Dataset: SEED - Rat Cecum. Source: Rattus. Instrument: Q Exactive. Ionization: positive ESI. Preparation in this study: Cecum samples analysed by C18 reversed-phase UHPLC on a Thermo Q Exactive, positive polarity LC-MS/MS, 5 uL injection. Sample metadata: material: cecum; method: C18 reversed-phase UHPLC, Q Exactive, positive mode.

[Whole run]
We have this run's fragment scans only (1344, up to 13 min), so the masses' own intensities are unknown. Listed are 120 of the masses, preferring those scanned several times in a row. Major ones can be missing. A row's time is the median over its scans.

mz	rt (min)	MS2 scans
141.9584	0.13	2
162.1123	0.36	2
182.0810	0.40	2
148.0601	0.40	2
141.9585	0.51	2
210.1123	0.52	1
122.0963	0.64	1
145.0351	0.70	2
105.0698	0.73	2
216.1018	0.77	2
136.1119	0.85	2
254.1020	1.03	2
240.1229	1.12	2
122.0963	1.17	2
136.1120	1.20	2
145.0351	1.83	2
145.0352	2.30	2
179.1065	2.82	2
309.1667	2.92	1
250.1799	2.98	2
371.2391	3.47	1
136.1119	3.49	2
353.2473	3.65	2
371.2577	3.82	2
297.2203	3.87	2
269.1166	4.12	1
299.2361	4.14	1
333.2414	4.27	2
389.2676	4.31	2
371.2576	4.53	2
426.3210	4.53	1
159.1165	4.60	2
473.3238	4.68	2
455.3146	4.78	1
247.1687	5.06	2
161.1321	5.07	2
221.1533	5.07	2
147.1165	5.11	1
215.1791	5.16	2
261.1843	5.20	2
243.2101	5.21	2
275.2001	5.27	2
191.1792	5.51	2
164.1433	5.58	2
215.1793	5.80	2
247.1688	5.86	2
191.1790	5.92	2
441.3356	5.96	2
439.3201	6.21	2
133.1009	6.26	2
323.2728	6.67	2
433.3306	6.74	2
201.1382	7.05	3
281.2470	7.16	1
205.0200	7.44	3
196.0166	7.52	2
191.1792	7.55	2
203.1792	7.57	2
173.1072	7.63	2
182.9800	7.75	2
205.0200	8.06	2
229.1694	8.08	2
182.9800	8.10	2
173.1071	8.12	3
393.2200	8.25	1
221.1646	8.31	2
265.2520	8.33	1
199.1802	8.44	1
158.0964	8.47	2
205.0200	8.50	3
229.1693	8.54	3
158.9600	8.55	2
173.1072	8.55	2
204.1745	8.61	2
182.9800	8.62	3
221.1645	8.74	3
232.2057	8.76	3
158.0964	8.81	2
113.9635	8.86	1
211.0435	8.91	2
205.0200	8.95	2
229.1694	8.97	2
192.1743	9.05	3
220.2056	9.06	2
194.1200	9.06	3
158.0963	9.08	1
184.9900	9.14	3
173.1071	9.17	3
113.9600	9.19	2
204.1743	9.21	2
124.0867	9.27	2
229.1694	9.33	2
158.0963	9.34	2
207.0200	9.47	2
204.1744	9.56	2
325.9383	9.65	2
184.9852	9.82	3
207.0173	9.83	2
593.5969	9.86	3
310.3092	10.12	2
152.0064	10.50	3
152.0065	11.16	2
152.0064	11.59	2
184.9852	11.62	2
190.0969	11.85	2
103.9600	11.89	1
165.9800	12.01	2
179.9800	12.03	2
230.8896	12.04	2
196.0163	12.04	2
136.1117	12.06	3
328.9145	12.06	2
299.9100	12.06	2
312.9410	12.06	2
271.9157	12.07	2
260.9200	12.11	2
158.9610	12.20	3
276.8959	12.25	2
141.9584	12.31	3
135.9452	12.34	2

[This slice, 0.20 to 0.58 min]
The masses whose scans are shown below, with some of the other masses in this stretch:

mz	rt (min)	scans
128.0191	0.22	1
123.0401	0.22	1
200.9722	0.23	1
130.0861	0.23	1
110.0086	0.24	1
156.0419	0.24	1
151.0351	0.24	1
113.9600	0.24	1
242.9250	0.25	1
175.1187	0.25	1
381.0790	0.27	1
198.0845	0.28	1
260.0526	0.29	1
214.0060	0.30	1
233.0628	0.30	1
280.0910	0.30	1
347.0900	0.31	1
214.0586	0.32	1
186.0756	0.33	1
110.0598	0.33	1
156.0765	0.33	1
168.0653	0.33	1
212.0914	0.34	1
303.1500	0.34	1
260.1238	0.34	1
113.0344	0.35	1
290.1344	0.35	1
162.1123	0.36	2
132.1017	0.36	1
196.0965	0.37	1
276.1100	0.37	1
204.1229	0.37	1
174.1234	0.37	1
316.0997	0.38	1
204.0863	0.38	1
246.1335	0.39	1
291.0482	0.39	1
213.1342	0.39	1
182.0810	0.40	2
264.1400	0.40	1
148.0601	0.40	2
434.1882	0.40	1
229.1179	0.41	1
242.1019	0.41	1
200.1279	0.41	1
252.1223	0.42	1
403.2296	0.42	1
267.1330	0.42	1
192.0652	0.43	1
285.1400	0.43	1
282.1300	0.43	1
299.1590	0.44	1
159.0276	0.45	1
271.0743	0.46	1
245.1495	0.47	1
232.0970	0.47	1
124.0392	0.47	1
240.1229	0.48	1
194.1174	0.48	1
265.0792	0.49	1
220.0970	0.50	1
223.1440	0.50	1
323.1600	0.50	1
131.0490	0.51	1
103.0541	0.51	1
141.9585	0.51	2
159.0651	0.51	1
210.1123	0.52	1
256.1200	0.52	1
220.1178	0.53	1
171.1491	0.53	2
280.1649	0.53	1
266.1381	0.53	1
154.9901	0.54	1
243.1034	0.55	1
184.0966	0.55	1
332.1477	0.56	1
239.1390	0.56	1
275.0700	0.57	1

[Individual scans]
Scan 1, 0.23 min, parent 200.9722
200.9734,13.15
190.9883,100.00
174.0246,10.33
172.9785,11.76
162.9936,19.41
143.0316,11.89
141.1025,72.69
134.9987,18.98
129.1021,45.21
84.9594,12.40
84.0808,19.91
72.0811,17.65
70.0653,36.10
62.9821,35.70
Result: Tentative composition C7H2N2NaO2S+. This ion alone may not settle the call. Much of the strong signal is not assigned to this ion.

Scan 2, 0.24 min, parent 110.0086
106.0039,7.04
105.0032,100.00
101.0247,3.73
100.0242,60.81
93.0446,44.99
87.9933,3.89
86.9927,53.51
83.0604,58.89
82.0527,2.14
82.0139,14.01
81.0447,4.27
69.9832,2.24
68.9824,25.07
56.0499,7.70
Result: Reads as magnesium adduct ion (MgC3H4NO2+).

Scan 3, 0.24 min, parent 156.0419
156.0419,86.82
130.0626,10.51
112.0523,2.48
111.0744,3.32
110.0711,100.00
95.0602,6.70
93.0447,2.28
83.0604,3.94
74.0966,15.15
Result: Likely inorganic or metal-containing ion. This scan alone may not settle the call.

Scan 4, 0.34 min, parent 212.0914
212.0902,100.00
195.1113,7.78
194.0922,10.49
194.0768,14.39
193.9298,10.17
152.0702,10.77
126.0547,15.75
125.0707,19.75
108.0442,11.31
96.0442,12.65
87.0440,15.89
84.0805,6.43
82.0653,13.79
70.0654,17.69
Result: Ion formula C10H14NO4+; adduct and structure open.
Assigned peaks:
- m/z 212.0902 precursor
- m/z 152.0702 C8H10NO2+ loss of C2H4O2
- m/z 126.0547 C6H8NO2+ loss of C4H6O2
- m/z 108.0442 C6H6NO+
- m/z 96.0442 C5H6NO+
- m/z 87.0440 C4H7O2+
- m/z 84.0805 C5H10N+
- m/z 82.0653 C5H8N+
- m/z 70.0654 C4H8N+

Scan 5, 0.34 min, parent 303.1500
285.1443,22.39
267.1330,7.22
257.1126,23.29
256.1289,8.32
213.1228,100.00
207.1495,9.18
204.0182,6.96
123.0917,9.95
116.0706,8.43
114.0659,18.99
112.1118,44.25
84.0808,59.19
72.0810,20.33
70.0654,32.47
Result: By mass alone: 123.0917 C7H11N2+, 116.0706 C5H10NO2+, 114.0659 C4H8N3O+, 112.1118 C7H14N+, 84.0808 C5H10N+, 72.0810 C4H10N+, 70.0654 C4H8N+. Possible markers: 84.0808 (lysine or pipecolate immonium), 70.0654 (proline immonium). No formula scored well. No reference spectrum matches.

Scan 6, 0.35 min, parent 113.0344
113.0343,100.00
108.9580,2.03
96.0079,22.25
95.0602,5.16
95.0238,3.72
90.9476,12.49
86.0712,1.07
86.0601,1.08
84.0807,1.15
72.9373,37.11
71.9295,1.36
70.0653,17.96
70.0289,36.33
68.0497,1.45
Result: Likely Uracil, O=c1cc[nH]c(=O)[nH]1 (C4H4N2O2, [M+H]+).

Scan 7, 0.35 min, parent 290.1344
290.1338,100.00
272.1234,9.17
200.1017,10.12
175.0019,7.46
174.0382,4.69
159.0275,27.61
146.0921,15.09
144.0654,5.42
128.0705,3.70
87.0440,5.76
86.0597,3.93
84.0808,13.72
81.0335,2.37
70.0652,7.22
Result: Tentative composition C11H20N3O6+. This scan alone may not settle the call.
Assigned peaks:
- m/z 290.1338 precursor
- m/z 272.1234 C11H18N3O5+ loss of H2O
- m/z 200.1017 C8H14N3O3+ loss of C3H6O3
- m/z 159.0275 C4H5N3O4+•
- m/z 146.0921 C5H12N3O2+
- m/z 144.0654 C6H10NO3+
- m/z 128.0705 C6H10NO2+
- m/z 87.0440 C4H7O2+
- m/z 86.0597 C4H8NO+
- m/z 84.0808 C5H10N+
- m/z 81.0335 C5H5O+
- m/z 70.0652 C4H8N+

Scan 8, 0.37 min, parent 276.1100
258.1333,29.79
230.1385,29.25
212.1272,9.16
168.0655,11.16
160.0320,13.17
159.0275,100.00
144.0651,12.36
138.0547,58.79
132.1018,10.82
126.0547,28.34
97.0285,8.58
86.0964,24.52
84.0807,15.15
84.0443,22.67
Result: By mass alone: 168.0655 C8H10NO3+, 144.0651 C6H10NO3+, 138.0547 C7H8NO2+, 132.1018 C6H14NO2+, 126.0547 C6H8NO2+, 97.0285 C5H5O2+, 86.0964 C5H12N+, 84.0807 C5H10N+, 84.0443 C4H6NO+. Possible markers: 86.0964 (leucine or isoleucine immonium), 84.0807 (lysine or pipecolate immonium), 84.0443 (glutamate or glutamine fragment). No formula scored well. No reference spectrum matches.

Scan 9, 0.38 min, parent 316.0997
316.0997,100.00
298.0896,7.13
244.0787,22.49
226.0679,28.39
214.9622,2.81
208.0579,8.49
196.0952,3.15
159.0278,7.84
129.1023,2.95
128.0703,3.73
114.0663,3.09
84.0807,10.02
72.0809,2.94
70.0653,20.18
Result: Likely N-Acetylmuramic Acid, CC(=O)NC1C(O)OC(CO)C(O)C1OC(C)C(=O)O (C11H19NO8, [M+Na]+). Class: Organooxygen compounds.
Structure candidates for C11H19NO8 [M+Na]+, most likely first:
- N-Acetylmuramic Acid, CC(=O)NC1C(O)OC(CO)C(O)C1OC(C)C(=O)O: 0.89
- none of these: 0.11
Assigned peaks:
- m/z 316.0997 precursor
- m/z 298.0896 C11H17NNaO7+ loss of H2O
- m/z 244.0787 C8H15NNaO6+ loss of C3H4O2
- m/z 226.0679 C8H13NNaO5+ loss of C3H6O3
- m/z 208.0579 C8H11NNaO4+
- m/z 159.0278 C6H7O5+
- m/z 128.0703 C6H10NO2+
- m/z 84.0807 C5H10N+
- m/z 72.0809 C4H10N+
- m/z 70.0653 C4H8N+

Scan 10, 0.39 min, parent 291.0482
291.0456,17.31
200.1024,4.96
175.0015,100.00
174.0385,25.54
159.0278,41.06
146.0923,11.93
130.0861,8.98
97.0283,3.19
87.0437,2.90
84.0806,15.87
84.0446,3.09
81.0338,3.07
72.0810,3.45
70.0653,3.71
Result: [M+K]+ of C10H12N4O4; best candidate, uncertain: Deoxyinosine, O=c1[nH]cnc2c1ncn2C1CC(O)C(CO)O1.
Structure candidates for C10H12N4O4 [M+K]+, most likely first:
- Deoxyinosine, O=c1[nH]cnc2c1ncn2C1CC(O)C(CO)O1: 0.61
- none of these: 0.39
Assigned peaks:
- m/z 291.0456 precursor
- m/z 174.0385 C4H6N4O4+•
- m/z 84.0806 C5H10N+

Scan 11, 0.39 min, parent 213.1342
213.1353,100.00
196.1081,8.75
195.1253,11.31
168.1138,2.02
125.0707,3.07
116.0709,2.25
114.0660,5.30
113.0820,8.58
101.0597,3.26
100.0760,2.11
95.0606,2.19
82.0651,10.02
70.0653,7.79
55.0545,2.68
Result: Ion formula C9H17N4O2+; adduct and structure open.
Assigned peaks:
- m/z 213.1353 precursor
- m/z 196.1081 C9H14N3O2+ loss of NH3
- m/z 168.1138 C8H14N3O+ loss of CH3NO
- m/z 125.0707 C6H9N2O+ loss of C3H8N2O
- m/z 116.0709 C5H10NO2+ loss of C4H7N3
- m/z 114.0660 C4H8N3O+ loss of C5H9NO
- m/z 113.0820 C4H9N4+
- m/z 101.0597 C5H9O2+
- m/z 100.0760 C5H10NO+
- m/z 95.0606 C5H7N2+
- m/z 82.0651 C5H8N+
- m/z 70.0653 C4H8N+
- m/z 55.0545 C4H7+

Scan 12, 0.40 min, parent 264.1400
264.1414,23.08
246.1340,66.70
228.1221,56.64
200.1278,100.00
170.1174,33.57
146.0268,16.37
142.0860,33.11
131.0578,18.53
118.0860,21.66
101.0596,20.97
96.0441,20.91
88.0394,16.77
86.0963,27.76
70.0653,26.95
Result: By mass alone: 96.0441 C5H6NO+, 86.0963 C5H12N+, 70.0653 C4H8N+. Possible markers: 86.0963 (leucine or isoleucine immonium), 70.0653 (proline immonium). No formula scored well. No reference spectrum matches.

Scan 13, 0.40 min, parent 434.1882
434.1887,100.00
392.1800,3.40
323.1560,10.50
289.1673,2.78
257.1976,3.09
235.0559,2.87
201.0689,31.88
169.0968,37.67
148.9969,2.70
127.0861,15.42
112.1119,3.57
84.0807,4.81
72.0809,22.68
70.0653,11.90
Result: Tentative composition C17H32N5O4S2+.
Assigned peaks:
- m/z 434.1887 precursor
- m/z 323.1560 C12H27N4O2S2+
- m/z 257.1976 C12H25N4O2+
- m/z 235.0559 C8H15N2O2S2+
- m/z 169.0968 C8H13N2O2+
- m/z 127.0861 C6H11N2O+
- m/z 112.1119 C7H14N+
- m/z 84.0807 C5H10N+
- m/z 72.0809 C4H10N+
- m/z 70.0653 C4H8N+

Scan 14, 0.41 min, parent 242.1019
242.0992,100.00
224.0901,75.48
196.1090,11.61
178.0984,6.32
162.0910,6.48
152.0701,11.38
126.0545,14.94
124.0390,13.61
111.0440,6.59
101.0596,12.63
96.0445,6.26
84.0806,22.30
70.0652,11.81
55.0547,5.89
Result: By mass alone: 152.0701 C8H10NO2+, 126.0545 C6H8NO2+, 124.0390 C6H6NO2+, 111.0440 C6H7O2+, 101.0596 C5H9O2+, 96.0445 C5H6NO+, 84.0806 C5H10N+, 70.0652 C4H8N+, 55.0547 C4H7+. Possible markers: 84.0806 (lysine or pipecolate immonium), 70.0652 (proline immonium). No formula scored well. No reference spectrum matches.

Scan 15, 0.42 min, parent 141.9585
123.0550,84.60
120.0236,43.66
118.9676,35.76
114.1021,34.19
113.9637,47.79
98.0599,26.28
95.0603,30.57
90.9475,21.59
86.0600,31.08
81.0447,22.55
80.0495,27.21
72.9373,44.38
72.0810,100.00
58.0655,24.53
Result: Reads as iron adduct ion (FeC3H4NO2+). This scan alone may not settle the call.

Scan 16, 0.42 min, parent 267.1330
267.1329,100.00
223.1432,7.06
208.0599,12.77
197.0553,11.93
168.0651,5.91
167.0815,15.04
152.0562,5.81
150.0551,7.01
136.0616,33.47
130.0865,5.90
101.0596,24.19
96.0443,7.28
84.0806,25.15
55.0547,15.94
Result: Tentative composition C13H19N2O4+. This ion alone may not settle the call.
Assigned peaks:
- m/z 267.1329 precursor
- m/z 223.1432 C12H19N2O2+ loss of CO2
- m/z 208.0599 C10H10NO4+ loss of C3H9N
- m/z 197.0553 C8H9N2O4+ loss of C5H10
- m/z 168.0651 C8H10NO3+ loss of C5H9NO
- m/z 167.0815 C8H11N2O2+
- m/z 150.0551 C8H8NO2+
- m/z 130.0865 C6H12NO2+
- m/z 101.0596 C5H9O2+
- m/z 96.0443 C5H6NO+
- m/z 84.0806 C5H10N+
- m/z 55.0547 C4H7+

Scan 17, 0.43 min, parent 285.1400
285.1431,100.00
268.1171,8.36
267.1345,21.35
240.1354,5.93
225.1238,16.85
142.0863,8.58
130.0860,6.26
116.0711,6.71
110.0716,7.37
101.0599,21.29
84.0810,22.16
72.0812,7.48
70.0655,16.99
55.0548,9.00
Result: By mass alone: 130.0860 C6H12NO2+, 84.0810 C5H10N+, 72.0812 C4H10N+, 70.0655 C4H8N+, 55.0548 C4H7+. Possible markers: 84.0810 (lysine or pipecolate immonium), 70.0655 (proline immonium). No formula scored well. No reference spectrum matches.

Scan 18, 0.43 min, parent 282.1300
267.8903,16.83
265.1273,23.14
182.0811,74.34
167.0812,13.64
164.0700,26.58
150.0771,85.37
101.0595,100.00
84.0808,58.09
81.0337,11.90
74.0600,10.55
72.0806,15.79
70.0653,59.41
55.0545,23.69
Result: By mass alone: 150.0771 C6H8N5+, 101.0595 C5H9O2+, 84.0808 C5H10N+, 81.0337 C5H5O+, 74.0600 C3H8NO+, 72.0806 C4H10N+, 70.0653 C4H8N+, 55.0545 C4H7+. Possible markers: 84.0808 (lysine or pipecolate immonium), 70.0653 (proline immonium). No formula scored well. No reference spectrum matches.

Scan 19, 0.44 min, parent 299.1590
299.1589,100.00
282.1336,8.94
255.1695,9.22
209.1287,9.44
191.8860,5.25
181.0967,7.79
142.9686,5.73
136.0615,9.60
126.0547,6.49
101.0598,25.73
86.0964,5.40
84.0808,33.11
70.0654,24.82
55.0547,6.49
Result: Tentative composition C14H23N2O5+. This scan alone may not settle the call.
Assigned peaks:
- m/z 299.1589 precursor
- m/z 282.1336 C14H20NO5+ loss of NH3
- m/z 255.1695 C13H23N2O3+ loss of CO2
- m/z 209.1287 C11H17N2O2+ loss of C3H6O3
- m/z 181.0967 C9H13N2O2+
- m/z 126.0547 C6H8NO2+
- m/z 101.0598 C5H9O2+
- m/z 86.0964 C5H12N+
- m/z 84.0808 C5H10N+
- m/z 70.0654 C4H8N+
- m/z 55.0547 C4H7+

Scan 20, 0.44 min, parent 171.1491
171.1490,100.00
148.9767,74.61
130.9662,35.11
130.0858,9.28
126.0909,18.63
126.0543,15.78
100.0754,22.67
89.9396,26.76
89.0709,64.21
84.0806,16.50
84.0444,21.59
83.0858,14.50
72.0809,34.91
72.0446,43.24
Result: Tentative composition C9H19N2O+.
Assigned peaks:
- m/z 171.1490 precursor
- m/z 126.0909 C7H12NO+ loss of C2H7N
- m/z 100.0754 C5H10NO+ loss of C4H9N
- m/z 89.0709 C3H9N2O+ loss of C6H10
- m/z 84.0806 C5H10N+ loss of C4H9NO
- m/z 84.0444 C4H6NO+ loss of C5H13N
- m/z 83.0858 C6H11+ loss of C3H8N2O
- m/z 72.0809 C4H10N+ loss of C5H9NO
- m/z 72.0446 C3H6NO+ loss of C6H13N

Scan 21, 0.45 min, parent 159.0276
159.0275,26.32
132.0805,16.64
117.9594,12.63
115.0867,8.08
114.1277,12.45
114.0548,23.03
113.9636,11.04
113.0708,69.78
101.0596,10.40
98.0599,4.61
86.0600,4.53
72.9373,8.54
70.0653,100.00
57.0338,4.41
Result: Likely inorganic or metal-containing ion. This scan alone may not settle the call.

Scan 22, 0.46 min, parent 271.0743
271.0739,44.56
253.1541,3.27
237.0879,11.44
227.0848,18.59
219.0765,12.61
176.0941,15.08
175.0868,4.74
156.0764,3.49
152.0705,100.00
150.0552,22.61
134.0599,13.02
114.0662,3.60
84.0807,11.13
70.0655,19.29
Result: Tentative composition C11H15N2O4S+.
Structure candidates for C11H14N2O4S [M+H]+, most likely first:
- Cc1ncc(CO)c(C2NC(C(=O)O)CS2)c1O: 0.33
- none of these: 0.67
Assigned peaks:
- m/z 271.0739 precursor
- m/z 227.0848 C10H15N2O2S+ loss of CO2
- m/z 219.0765 C11H11N2O3+
- m/z 176.0941 C10H12N2O+•
- m/z 175.0868 C10H11N2O+ loss of CH4O3S
- m/z 152.0705 C8H10NO2+
- m/z 150.0552 C8H8NO2+
- m/z 134.0599 C8H8NO+
- m/z 84.0807 C5H10N+
- m/z 70.0655 C4H8N+

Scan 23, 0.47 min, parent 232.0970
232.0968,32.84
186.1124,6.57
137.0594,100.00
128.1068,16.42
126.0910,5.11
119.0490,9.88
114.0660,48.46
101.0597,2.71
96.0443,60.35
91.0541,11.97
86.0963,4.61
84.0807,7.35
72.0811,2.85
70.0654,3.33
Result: Tentative composition C13H14NO3+.
Structure candidates for C13H14NO3 [M]+, most likely first:
- Oc1ccc[n+](CCc2ccc(O)c(O)c2)c1 (in silico): 0.18
- none of these: 0.82
Assigned peaks:
- m/z 232.0968 precursor
- m/z 137.0594 C8H9O2+ loss of C5H5NO
- m/z 119.0490 C8H7O+
- m/z 96.0443 C5H6NO+
- m/z 91.0541 C7H7+
- m/z 84.0807 C5H10N+

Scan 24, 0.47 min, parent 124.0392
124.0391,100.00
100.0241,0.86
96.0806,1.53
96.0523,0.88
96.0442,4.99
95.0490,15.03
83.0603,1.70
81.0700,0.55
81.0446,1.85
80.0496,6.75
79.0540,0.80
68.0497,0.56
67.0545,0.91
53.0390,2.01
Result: Ion formula C6H6NO2+; adduct and structure open.

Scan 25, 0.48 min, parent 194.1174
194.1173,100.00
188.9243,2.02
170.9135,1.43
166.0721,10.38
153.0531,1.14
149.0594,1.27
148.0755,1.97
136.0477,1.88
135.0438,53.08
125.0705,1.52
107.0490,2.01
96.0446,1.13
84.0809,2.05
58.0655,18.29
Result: [M]+ of C11H16NO2; best candidate, uncertain: (4-carboxyphenyl)methyl-trimethylazanium, C[N+](C)(C)Cc1ccc(C(=O)O)cc1.
Structure candidates for C11H16NO2 [M]+, most likely first:
- (4-carboxyphenyl)methyl-trimethylazanium, C[N+](C)(C)Cc1ccc(C(=O)O)cc1: 0.55
- (3-carboxyphenyl)methyl-trimethylazanium, C[N+](C)(C)Cc1cccc(C(=O)O)c1: 0.06
- none of these: 0.39
Assigned peaks:
- m/z 194.1173 precursor
- m/z 135.0438 C8H7O2+ loss of C3H9N
- m/z 58.0655 C3H8N+

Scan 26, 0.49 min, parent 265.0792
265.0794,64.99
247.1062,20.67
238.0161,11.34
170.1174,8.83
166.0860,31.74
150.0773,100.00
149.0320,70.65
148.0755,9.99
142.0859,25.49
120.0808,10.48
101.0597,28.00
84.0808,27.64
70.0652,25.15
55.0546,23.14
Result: Ion formula C10H14N2NaO5+; adduct and structure open. Class: Pyrimidine nucleosides.
Assigned peaks:
- m/z 265.0794 precursor
- m/z 166.0860 C9H12NO2+ loss of CH2NNaO3
- m/z 149.0320 C5H6N2NaO2+
- m/z 148.0755 C9H10NO+
- m/z 142.0859 C7H12NO2+
- m/z 120.0808 C8H10N+
- m/z 101.0597 C5H9O2+
- m/z 84.0808 C5H10N+
- m/z 70.0652 C4H8N+
- m/z 55.0546 C4H7+

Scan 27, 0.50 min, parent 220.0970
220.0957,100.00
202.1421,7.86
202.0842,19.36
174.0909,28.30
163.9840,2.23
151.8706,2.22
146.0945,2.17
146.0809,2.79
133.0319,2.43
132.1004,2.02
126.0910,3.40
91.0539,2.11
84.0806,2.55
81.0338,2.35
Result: Ion formula C12H14NO3+; adduct and structure open. This scan alone may not settle the call.

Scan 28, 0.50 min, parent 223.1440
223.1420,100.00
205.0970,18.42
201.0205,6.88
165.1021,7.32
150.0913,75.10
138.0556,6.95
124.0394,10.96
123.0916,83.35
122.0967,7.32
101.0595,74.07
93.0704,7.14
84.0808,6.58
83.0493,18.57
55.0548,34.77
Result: By mass alone: 165.1021 C9H13N2O+, 150.0913 C9H12NO+, 124.0394 C6H6NO2+, 123.0916 C7H11N2+, 122.0967 C8H12N+, 101.0595 C5H9O2+, 84.0808 C5H10N+, 83.0493 C5H7O+. Tentative formulas, best first: C12H19N2O2+, score 0.47. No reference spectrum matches.

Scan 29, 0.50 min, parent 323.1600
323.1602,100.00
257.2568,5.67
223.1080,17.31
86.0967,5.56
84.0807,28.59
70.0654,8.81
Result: Tentative composition C16H23N2O5+.
Structure candidates for C16H22N2O5 [M+H]+, most likely first:
- tert-butyl 4-(4-nitrophenoxy)piperidine-1-carboxylate, CC(C)(C)OC(=O)N1CCC(Oc2ccc([N+](=O)[O-])cc2)CC1: 0.35
- tert-butyl 3-(4-nitrophenoxy)piperidine-1-carboxylate, CC(C)(C)OC(=O)N1CCCC(Oc2ccc([N+](=O)[O-])cc2)C1: 0.04
- none of these: 0.61
Assigned peaks:
- m/z 323.1602 precursor
- m/z 223.1080 C11H15N2O3+
- m/z 86.0967 C5H12N+
- m/z 84.0807 C5H10N+
- m/z 70.0654 C4H8N+

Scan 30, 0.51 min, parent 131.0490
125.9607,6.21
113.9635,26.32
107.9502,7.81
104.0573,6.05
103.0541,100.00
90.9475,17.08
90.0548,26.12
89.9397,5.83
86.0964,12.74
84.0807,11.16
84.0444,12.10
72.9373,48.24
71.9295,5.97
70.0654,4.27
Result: Neutral losses: CO to 103.0541. By mass alone: 103.0541 C8H7+, 84.0807 C5H10N+. No formula scored well. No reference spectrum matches.

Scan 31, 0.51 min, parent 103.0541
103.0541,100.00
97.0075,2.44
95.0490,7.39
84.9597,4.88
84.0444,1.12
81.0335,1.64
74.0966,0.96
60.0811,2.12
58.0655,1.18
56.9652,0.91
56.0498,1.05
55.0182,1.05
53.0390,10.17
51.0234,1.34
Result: Ion formula C8H7+; adduct and structure open.

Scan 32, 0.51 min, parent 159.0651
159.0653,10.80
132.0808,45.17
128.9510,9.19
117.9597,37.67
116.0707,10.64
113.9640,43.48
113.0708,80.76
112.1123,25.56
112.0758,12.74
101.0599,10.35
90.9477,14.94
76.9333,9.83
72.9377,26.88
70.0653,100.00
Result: By mass alone: 113.0708 C5H9N2O+, 101.0599 C5H9O2+. No formula scored well. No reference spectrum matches.

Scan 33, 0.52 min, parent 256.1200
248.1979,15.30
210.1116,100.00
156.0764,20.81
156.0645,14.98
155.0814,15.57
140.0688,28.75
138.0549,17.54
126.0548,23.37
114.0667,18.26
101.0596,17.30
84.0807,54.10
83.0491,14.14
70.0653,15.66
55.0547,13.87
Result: By mass alone: 84.0807 C5H10N+, 83.0491 C5H7O+, 70.0653 C4H8N+, 55.0547 C4H7+. Possible markers: 84.0807 (lysine or pipecolate immonium), 70.0653 (proline immonium). No formula scored well. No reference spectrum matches.

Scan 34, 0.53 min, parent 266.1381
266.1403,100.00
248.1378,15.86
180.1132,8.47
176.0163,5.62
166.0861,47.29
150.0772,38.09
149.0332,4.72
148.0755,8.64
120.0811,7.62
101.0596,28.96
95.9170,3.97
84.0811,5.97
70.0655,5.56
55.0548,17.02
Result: Neutral losses: C6H10O4 to 120.0811. By mass alone: 150.0772 C6H8N5+, 120.0811 C8H10N+, 101.0596 C5H9O2+, 84.0811 C5H10N+, 70.0655 C4H8N+. Possible markers: 120.0811 (phenylalanine immonium). No formula scored well. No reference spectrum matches.

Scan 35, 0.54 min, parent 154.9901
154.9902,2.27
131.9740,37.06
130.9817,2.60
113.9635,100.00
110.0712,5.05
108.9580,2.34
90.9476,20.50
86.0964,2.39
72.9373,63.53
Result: Likely inorganic or metal-containing ion.

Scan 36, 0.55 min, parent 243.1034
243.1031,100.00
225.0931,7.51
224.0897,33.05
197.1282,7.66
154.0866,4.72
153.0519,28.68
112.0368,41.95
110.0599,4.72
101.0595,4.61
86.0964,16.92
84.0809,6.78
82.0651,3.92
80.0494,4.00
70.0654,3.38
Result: By mass alone: 101.0595 C5H9O2+. No formula scored well. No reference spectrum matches.

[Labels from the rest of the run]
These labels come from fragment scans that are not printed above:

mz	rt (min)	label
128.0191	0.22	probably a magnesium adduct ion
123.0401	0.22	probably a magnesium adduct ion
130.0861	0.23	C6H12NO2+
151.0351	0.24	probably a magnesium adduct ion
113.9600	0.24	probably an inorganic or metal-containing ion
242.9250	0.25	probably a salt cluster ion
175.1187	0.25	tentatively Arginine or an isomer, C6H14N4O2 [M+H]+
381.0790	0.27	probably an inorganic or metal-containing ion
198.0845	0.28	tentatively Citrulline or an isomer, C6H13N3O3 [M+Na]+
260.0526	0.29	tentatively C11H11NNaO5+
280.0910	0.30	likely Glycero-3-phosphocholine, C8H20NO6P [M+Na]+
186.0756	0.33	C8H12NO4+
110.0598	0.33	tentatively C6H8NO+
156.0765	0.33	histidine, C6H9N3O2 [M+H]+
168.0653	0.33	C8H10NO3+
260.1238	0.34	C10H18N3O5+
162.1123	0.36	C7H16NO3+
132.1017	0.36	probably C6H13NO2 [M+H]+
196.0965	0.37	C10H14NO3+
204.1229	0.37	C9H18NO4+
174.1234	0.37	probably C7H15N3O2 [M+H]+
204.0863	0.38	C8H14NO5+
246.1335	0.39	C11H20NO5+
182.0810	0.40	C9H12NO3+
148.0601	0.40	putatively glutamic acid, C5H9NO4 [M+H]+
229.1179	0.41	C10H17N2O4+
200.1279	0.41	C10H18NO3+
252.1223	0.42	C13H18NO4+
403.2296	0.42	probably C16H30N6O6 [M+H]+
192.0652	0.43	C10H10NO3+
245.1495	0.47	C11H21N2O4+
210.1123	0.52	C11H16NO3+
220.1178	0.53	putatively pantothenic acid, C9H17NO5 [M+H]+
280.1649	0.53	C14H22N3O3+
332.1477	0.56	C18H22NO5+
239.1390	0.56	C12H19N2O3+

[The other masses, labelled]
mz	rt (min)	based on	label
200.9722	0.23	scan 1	tentatively C7H2N2NaO2S+ (the spectrum may be mixed)
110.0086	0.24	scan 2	probably a magnesium adduct ion
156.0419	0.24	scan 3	probably an inorganic or metal-containing ion
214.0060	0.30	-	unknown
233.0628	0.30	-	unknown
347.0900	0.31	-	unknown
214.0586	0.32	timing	probably [M+K]+ of the molecule that gives 198.0845 (tentatively Citrulline or an isomer)
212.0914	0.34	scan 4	C10H14NO4+
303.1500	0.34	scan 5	unknown
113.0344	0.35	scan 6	likely Uracil, C4H4N2O2 [M+H]+
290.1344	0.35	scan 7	tentatively C11H20N3O6+
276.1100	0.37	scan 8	unknown
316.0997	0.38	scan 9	likely N-Acetylmuramic Acid, C11H19NO8 [M+Na]+
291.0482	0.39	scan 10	tentatively Deoxyinosine, C10H12N4O4 [M+K]+
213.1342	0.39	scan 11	C9H17N4O2+
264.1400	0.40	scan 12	unknown
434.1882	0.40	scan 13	tentatively C17H32N5O4S2+
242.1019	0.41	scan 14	unknown
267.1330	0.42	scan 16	tentatively C13H19N2O4+
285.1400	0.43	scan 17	unknown
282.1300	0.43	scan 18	unknown
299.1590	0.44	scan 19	tentatively C14H23N2O5+
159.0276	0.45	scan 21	probably an inorganic or metal-containing ion
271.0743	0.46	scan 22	tentatively C11H15N2O4S+
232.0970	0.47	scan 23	tentatively C13H14NO3+
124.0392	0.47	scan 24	probably C6H6NO2+
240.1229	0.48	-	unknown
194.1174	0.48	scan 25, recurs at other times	tentatively (4-carboxyphenyl)methyl-trimethylazanium, C11H16NO2 [M]+, usually a lab contaminant (perhaps background, or a peak's tail)
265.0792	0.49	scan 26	C10H14N2NaO5+
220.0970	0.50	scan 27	probably C12H14NO3+
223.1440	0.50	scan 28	unknown
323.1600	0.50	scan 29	tentatively C16H23N2O5+
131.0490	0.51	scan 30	unknown
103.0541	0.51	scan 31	probably C8H7+
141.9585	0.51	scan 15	probably an iron adduct ion
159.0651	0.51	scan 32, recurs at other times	unknown (perhaps background, or a peak's tail)
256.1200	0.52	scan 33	unknown
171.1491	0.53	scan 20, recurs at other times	tentatively C9H19N2O+ (perhaps background, or a peak's tail)
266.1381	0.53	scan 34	unknown
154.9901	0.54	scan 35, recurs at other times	probably an inorganic or metal-containing ion (perhaps background, or a peak's tail)
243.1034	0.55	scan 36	unknown
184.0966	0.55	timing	probably [M+H-2H2O]+ of the molecule that gives 220.1178 (putatively pantothenic acid)
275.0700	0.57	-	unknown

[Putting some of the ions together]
- At 0.28 min, 2 masses probably come from one molecule, tentatively Citrulline or an isomer (C6H13N3O3): 198.0845 [M+Na]+ and 214.0586 [M+K]+.
- At 0.53 min, 2 masses probably come from one molecule, putatively pantothenic acid (C9H17NO5): 220.1178 [M+H]+ and 184.0966 [M+H-2H2O]+.